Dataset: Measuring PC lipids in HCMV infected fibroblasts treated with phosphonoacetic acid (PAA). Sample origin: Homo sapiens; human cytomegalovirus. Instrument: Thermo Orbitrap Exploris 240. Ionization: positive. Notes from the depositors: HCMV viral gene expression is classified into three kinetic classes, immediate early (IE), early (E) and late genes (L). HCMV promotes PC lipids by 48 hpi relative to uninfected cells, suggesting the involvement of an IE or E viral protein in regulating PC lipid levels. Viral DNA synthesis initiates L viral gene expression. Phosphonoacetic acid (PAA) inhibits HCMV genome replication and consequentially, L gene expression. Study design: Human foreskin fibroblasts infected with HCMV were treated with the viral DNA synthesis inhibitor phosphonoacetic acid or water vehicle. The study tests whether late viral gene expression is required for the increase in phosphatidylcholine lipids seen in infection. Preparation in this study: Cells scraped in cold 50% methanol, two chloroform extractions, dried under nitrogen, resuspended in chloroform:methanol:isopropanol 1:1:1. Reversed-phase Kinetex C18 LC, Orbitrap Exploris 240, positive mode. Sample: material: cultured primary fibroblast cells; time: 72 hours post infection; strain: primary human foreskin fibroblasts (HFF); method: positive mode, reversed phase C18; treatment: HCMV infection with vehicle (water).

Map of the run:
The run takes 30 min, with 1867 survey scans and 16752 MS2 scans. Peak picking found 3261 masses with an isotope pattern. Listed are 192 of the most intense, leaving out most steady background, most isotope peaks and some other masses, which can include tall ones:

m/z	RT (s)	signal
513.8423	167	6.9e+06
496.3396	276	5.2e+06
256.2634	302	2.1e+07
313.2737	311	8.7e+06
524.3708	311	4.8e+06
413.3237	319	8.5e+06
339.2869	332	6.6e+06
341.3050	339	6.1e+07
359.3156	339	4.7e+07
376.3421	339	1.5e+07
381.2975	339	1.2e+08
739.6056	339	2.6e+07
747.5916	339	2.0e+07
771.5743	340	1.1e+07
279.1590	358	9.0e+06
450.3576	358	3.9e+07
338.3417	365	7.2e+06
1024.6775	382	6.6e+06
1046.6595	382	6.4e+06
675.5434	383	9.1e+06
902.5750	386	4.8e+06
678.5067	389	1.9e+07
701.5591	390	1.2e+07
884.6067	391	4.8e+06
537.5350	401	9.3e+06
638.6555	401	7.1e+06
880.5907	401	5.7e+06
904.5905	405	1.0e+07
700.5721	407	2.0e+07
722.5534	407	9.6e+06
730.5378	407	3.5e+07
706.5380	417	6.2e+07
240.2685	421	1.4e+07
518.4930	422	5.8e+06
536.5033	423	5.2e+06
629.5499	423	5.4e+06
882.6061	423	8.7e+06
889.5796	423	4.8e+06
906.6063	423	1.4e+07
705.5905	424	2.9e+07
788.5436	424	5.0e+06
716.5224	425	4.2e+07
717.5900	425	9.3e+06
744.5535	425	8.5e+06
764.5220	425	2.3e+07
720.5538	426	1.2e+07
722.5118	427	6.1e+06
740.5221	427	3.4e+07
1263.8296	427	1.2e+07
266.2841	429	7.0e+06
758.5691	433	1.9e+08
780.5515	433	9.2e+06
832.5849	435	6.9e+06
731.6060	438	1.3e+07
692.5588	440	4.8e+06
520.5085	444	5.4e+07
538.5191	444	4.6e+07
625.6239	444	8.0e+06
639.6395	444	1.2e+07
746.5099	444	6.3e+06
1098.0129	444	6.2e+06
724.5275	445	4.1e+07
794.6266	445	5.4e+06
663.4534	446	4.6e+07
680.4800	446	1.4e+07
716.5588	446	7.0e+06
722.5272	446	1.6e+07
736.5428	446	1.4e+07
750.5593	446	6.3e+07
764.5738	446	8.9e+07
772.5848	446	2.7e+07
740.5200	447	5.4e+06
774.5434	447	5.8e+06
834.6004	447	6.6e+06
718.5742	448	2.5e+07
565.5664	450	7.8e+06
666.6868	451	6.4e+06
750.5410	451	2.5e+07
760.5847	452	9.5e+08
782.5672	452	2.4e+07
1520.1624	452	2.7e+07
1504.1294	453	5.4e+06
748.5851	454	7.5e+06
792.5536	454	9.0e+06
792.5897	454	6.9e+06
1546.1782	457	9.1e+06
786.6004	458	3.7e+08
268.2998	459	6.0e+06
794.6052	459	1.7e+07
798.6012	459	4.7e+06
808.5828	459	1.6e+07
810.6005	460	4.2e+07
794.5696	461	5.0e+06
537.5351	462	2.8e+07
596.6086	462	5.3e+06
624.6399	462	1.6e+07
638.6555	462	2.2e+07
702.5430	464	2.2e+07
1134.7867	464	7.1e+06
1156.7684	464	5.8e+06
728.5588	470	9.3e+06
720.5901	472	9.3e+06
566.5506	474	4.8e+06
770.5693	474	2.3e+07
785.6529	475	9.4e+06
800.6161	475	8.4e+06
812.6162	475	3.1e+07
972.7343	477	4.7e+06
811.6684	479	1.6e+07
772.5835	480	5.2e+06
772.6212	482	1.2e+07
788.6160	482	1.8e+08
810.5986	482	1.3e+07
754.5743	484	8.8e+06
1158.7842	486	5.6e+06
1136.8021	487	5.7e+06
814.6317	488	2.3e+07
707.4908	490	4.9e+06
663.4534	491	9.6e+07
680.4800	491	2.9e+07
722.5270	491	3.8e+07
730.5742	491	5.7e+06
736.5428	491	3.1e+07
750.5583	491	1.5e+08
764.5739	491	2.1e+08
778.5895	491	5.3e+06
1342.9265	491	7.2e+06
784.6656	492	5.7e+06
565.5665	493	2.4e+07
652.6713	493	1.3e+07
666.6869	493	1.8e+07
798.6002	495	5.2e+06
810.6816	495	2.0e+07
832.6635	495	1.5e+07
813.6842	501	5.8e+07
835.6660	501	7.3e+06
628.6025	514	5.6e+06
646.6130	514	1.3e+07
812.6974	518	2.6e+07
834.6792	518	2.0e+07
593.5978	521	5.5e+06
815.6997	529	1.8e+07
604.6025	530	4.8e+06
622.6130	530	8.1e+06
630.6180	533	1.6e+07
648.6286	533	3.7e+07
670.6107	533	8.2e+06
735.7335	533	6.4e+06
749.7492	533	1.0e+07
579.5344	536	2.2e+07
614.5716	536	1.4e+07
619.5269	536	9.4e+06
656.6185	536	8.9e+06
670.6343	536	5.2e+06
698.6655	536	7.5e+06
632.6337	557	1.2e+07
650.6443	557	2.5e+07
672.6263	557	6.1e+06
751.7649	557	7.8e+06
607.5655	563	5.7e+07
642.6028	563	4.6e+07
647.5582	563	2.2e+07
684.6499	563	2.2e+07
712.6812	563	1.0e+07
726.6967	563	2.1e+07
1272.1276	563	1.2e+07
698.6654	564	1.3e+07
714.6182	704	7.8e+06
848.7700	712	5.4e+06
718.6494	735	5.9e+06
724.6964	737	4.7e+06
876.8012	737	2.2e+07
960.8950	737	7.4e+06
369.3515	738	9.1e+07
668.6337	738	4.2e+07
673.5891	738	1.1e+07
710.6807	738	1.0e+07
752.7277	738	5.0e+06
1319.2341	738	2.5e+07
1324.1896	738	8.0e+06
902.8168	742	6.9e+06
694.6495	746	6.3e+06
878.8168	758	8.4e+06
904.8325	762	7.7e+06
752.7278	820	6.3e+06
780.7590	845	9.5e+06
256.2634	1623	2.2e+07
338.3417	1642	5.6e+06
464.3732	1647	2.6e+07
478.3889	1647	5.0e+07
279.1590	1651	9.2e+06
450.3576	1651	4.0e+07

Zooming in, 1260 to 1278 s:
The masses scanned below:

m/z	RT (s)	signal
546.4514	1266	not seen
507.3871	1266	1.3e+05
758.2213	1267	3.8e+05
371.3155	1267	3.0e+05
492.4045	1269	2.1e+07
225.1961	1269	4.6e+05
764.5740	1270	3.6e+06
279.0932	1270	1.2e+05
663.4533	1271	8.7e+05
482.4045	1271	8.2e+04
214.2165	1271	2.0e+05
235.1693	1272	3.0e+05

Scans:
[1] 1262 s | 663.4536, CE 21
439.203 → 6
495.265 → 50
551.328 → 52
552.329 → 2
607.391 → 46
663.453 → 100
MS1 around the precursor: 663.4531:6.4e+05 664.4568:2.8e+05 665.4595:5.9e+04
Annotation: [M+H]+ of C42H63O4P, probably Tris(2,4-di-tert-butylphenyl)phosphate, CC(C)(C)c1ccc(OP(=O)(Oc2ccc(C(C)(C)C)cc2C(C)(C)C)Oc2ccc(C(C)(C)C)cc2C(C)(C)C)c(C(C)(C)C)c1. Estimated probability 0.81. Class: Organic phosphoric acids and derivatives.
Peak formulas, by exact mass:
- 439.203 C26H32O4P+
- 495.265 C30H40O4P+
- 551.328 C34H48O4P+
- 607.391 C38H56O4P+ loss of C4H8
- 663.453 precursor
Ranked candidates for C42H63O4P [M+H]+:
- 81% Tris(2,4-di-tert-butylphenyl)phosphate, CC(C)(C)c1ccc(OP(=O)(Oc2ccc(C(C)(C)C)cc2C(C)(C)C)Oc2ccc(C(C)(C)C)cc2C(C)(C)C)c(C(C)(C)C)c1
- 19% other

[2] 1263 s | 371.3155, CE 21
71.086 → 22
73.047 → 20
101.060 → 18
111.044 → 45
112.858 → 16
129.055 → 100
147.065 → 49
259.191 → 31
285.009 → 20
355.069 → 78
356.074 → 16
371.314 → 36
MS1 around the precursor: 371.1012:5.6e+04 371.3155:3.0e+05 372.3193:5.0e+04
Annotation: [M+H]+ of C22H42O4, probably Di(2-ethylhexyl) adipate, CCCCC(CC)COC(=O)CCCCC(=O)OCC(CC)CCCC. Estimated probability 0.90. Class: Fatty Acyls.
Peak formulas, by exact mass:
- 71.086 C5H11+
- 101.060 C5H9O2+
- 111.044 C6H7O2+
- 129.055 C6H9O3+
- 147.065 C6H11O4+
- 259.191 C14H27O4+
- 371.314 precursor
Ranked candidates for C22H42O4 [M+H]+:
- 90% Di(2-ethylhexyl) adipate, CCCCC(CC)COC(=O)CCCCC(=O)OCC(CC)CCCC
- 3% Dioctyl adipate, CCCCCCCCOC(=O)CCCCC(=O)OCCCCCCCC
- 7% other

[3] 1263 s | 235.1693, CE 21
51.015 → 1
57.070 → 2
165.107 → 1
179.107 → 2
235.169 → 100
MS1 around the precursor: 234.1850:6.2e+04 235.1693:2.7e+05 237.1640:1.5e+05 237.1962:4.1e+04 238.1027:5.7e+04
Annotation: Tentatively 3,5-Ditert-butyl-4-hydroxybenzaldehyde, CC(C)(C)c1cc(C=O)cc(C(C)(C)C)c1O or a related isomer (C15H22O2, [M+H]+). Estimated probability 0.52.
Peak formulas, by exact mass:
- 57.070 C4H9+
- 179.107 C11H15O2+ loss of C4H8
- 235.169 precursor
Ranked candidates for C15H22O2 [M+H]+:
- 41% 3,5-Ditert-butyl-4-hydroxybenzaldehyde, CC(C)(C)c1cc(C=O)cc(C(C)(C)C)c1O
- 8% 3,5-Di-tert-butylsalicylaldehyde, CC(C)(C)c1cc(C=O)c(O)c(C(C)(C)C)c1
- 51% other

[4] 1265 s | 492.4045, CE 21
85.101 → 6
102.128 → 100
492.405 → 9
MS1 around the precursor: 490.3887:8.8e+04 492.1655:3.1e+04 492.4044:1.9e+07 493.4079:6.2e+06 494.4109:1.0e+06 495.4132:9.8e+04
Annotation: Ion formula probably C30H54NO4+. Estimated probability 0.81.
Peak formulas, by exact mass:
- 85.101 C6H13+
- 492.405 precursor

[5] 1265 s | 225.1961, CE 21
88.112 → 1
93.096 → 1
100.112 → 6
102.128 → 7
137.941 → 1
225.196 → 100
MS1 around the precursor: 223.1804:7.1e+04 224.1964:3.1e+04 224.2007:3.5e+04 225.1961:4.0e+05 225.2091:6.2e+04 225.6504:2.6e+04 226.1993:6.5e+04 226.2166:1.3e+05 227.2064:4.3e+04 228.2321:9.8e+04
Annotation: C13H24N2O, seen as [M+H]+; assigned to Dicyclohexylurea, O=C(NC1CCCCC1)NC1CCCCC1. Estimated probability 0.92. Class: Organic carbonic acids and derivatives.
Peak formulas, by exact mass:
- 88.112 C5H14N+
- 100.112 C6H14N+
- 102.128 C6H16N+
- 225.196 precursor
Ranked candidates for C13H24N2O [M+H]+:
- 92% Dicyclohexylurea, O=C(NC1CCCCC1)NC1CCCCC1
- 8% other

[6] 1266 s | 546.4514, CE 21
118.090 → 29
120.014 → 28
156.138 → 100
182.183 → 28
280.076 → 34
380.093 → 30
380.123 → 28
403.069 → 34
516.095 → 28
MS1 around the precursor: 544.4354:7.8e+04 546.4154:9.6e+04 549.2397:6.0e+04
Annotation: Ion formula probably C34H60NO4+.

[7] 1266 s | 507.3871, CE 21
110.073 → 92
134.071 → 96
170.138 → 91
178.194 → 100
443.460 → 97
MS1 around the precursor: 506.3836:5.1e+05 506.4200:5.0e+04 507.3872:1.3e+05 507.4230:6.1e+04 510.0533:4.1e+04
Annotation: Ion formula probably C30H52NO5+. The selected precursor is its M+1 isotope peak.

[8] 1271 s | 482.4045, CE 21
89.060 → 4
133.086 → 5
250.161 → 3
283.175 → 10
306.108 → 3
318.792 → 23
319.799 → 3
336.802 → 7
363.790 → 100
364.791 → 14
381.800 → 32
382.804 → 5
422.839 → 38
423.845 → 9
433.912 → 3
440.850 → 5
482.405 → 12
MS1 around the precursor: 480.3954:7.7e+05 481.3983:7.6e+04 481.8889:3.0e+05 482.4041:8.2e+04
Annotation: Ion formula probably C25H56NO7+. This spectrum alone may not be enough to confirm it. Some main peaks are unassigned, so the spectrum may be mixed. The spectrum may be mixed.

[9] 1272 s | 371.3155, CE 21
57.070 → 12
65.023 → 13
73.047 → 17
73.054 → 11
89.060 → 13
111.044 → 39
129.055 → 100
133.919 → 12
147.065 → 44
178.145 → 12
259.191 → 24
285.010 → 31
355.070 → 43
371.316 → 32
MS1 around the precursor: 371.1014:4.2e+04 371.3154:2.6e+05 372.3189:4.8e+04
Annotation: [M+H]+ of C22H42O4, probably Di(2-ethylhexyl) adipate, CCCCC(CC)COC(=O)CCCCC(=O)OCC(CC)CCCC. Estimated probability 0.84. Class: Fatty Acyls. A better scan would help confirm this.
Peak formulas, by exact mass:
- 57.070 C4H9+
- 65.023 CH5O3+
- 111.044 C6H7O2+
- 129.055 C6H9O3+
- 147.065 C6H11O4+
- 259.191 C14H27O4+
- 371.316 precursor
Ranked candidates for C22H42O4 [M+H]+:
- 84% Di(2-ethylhexyl) adipate, CCCCC(CC)COC(=O)CCCCC(=O)OCC(CC)CCCC
- 3% Dioctyl adipate, CCCCCCCCOC(=O)CCCCC(=O)OCCCCCCCC
- 13% other

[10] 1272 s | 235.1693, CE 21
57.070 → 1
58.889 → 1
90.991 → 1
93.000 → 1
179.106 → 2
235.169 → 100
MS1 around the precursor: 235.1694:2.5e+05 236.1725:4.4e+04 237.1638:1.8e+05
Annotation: Likely formula C15H22O2 ([M+H]+, ion C15H23O2+). Estimated probability 0.73.
Peak formulas, by exact mass:
- 57.070 C4H9+
- 179.106 C11H15O2+ loss of C4H8
- 235.169 precursor
Ranked candidates for C15H22O2 [M+H]+:
- 28% 3,5-Di-tert-butylsalicylaldehyde, CC(C)(C)c1cc(C=O)c(O)c(C(C)(C)C)c1
- 10% 3,5-Ditert-butyl-4-hydroxybenzaldehyde, CC(C)(C)c1cc(C=O)cc(C(C)(C)C)c1O
- 62% other

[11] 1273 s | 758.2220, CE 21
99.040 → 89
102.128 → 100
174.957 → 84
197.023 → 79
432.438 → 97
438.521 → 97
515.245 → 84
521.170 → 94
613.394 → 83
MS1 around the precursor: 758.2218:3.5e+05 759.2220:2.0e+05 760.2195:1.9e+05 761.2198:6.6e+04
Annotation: Reads as siloxane background ion. A better scan would help confirm this. Estimated probability 0.93.

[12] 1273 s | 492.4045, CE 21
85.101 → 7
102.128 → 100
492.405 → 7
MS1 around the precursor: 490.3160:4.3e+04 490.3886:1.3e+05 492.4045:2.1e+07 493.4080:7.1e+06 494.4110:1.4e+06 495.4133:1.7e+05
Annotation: Ion formula probably C30H54NO4+. Estimated probability 0.81.
Peak formulas, by exact mass:
- 85.101 C6H13+
- 492.405 precursor

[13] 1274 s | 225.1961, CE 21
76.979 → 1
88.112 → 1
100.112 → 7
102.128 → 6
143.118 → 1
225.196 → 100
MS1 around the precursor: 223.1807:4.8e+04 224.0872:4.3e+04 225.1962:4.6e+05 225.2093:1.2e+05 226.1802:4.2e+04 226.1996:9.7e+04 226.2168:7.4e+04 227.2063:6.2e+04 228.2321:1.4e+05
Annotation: C13H24N2O, seen as [M+H]+; assigned to Dicyclohexylurea, O=C(NC1CCCCC1)NC1CCCCC1. Estimated probability 0.92. Class: Organic carbonic acids and derivatives.
Peak formulas, by exact mass:
- 88.112 C5H14N+
- 100.112 C6H14N+
- 102.128 C6H16N+
- 143.118 C7H15N2O+ loss of C6H10
- 225.196 precursor
Ranked candidates for C13H24N2O [M+H]+:
- 92% Dicyclohexylurea, O=C(NC1CCCCC1)NC1CCCCC1
- 8% other

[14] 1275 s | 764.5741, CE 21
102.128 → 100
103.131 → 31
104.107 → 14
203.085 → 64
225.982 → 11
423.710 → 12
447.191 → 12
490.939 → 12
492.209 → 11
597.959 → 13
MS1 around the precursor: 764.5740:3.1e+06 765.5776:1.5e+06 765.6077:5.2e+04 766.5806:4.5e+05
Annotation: No formula scored well. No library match.

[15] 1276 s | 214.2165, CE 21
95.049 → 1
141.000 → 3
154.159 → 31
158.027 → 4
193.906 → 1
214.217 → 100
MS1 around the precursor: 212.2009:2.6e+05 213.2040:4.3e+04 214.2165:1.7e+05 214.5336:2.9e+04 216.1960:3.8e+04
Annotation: Likely formula C13H27NO ([M+H]+, ion C13H28NO+). Estimated probability 0.94.
Peak formulas, by exact mass:
- 154.159 C10H20N+ loss of C3H8O
- 214.217 precursor

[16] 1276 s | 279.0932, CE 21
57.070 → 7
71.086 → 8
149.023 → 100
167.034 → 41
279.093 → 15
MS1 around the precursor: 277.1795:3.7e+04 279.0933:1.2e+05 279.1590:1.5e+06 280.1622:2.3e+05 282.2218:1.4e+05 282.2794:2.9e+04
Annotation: No formula scored well. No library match. The spectrum may be mixed.

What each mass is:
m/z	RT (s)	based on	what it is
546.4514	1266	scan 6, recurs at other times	tentatively C34H60NO4+ (not in the survey scan, so doubtful) (perhaps background, or a peak's tail)
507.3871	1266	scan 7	perhaps an isotope peak of C30H52NO5+
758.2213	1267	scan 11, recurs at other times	probably a siloxane background ion (perhaps background, or a peak's tail)
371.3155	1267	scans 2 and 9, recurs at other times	likely Di(2-ethylhexyl) adipate, C22H42O4 [M+H]+, usually a lab contaminant (perhaps background, or a peak's tail)
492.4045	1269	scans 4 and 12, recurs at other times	tentatively C30H54NO4+ (perhaps background, or a peak's tail)
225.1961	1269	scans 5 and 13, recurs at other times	Dicyclohexylurea, C13H24N2O [M+H]+, usually a lab contaminant (perhaps background, or a peak's tail)
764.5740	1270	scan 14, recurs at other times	unknown (perhaps background, or a peak's tail)
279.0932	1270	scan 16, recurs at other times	unknown (perhaps background, or a peak's tail)
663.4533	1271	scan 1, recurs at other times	likely Tris(2,4-di-tert-butylphenyl)phosphate, C42H63O4P [M+H]+, usually a lab contaminant (perhaps background, or a peak's tail)
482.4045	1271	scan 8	tentatively C25H56NO7+ (the spectrum may be mixed)
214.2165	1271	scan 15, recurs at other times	probably C13H27NO [M+H]+ (perhaps background, or a peak's tail)
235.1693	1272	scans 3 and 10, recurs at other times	tentatively 3,5-Ditert-butyl-4-hydroxybenzaldehyde or an isomer, C15H22O2 [M+H]+, usually a lab contaminant (perhaps background, or a peak's tail)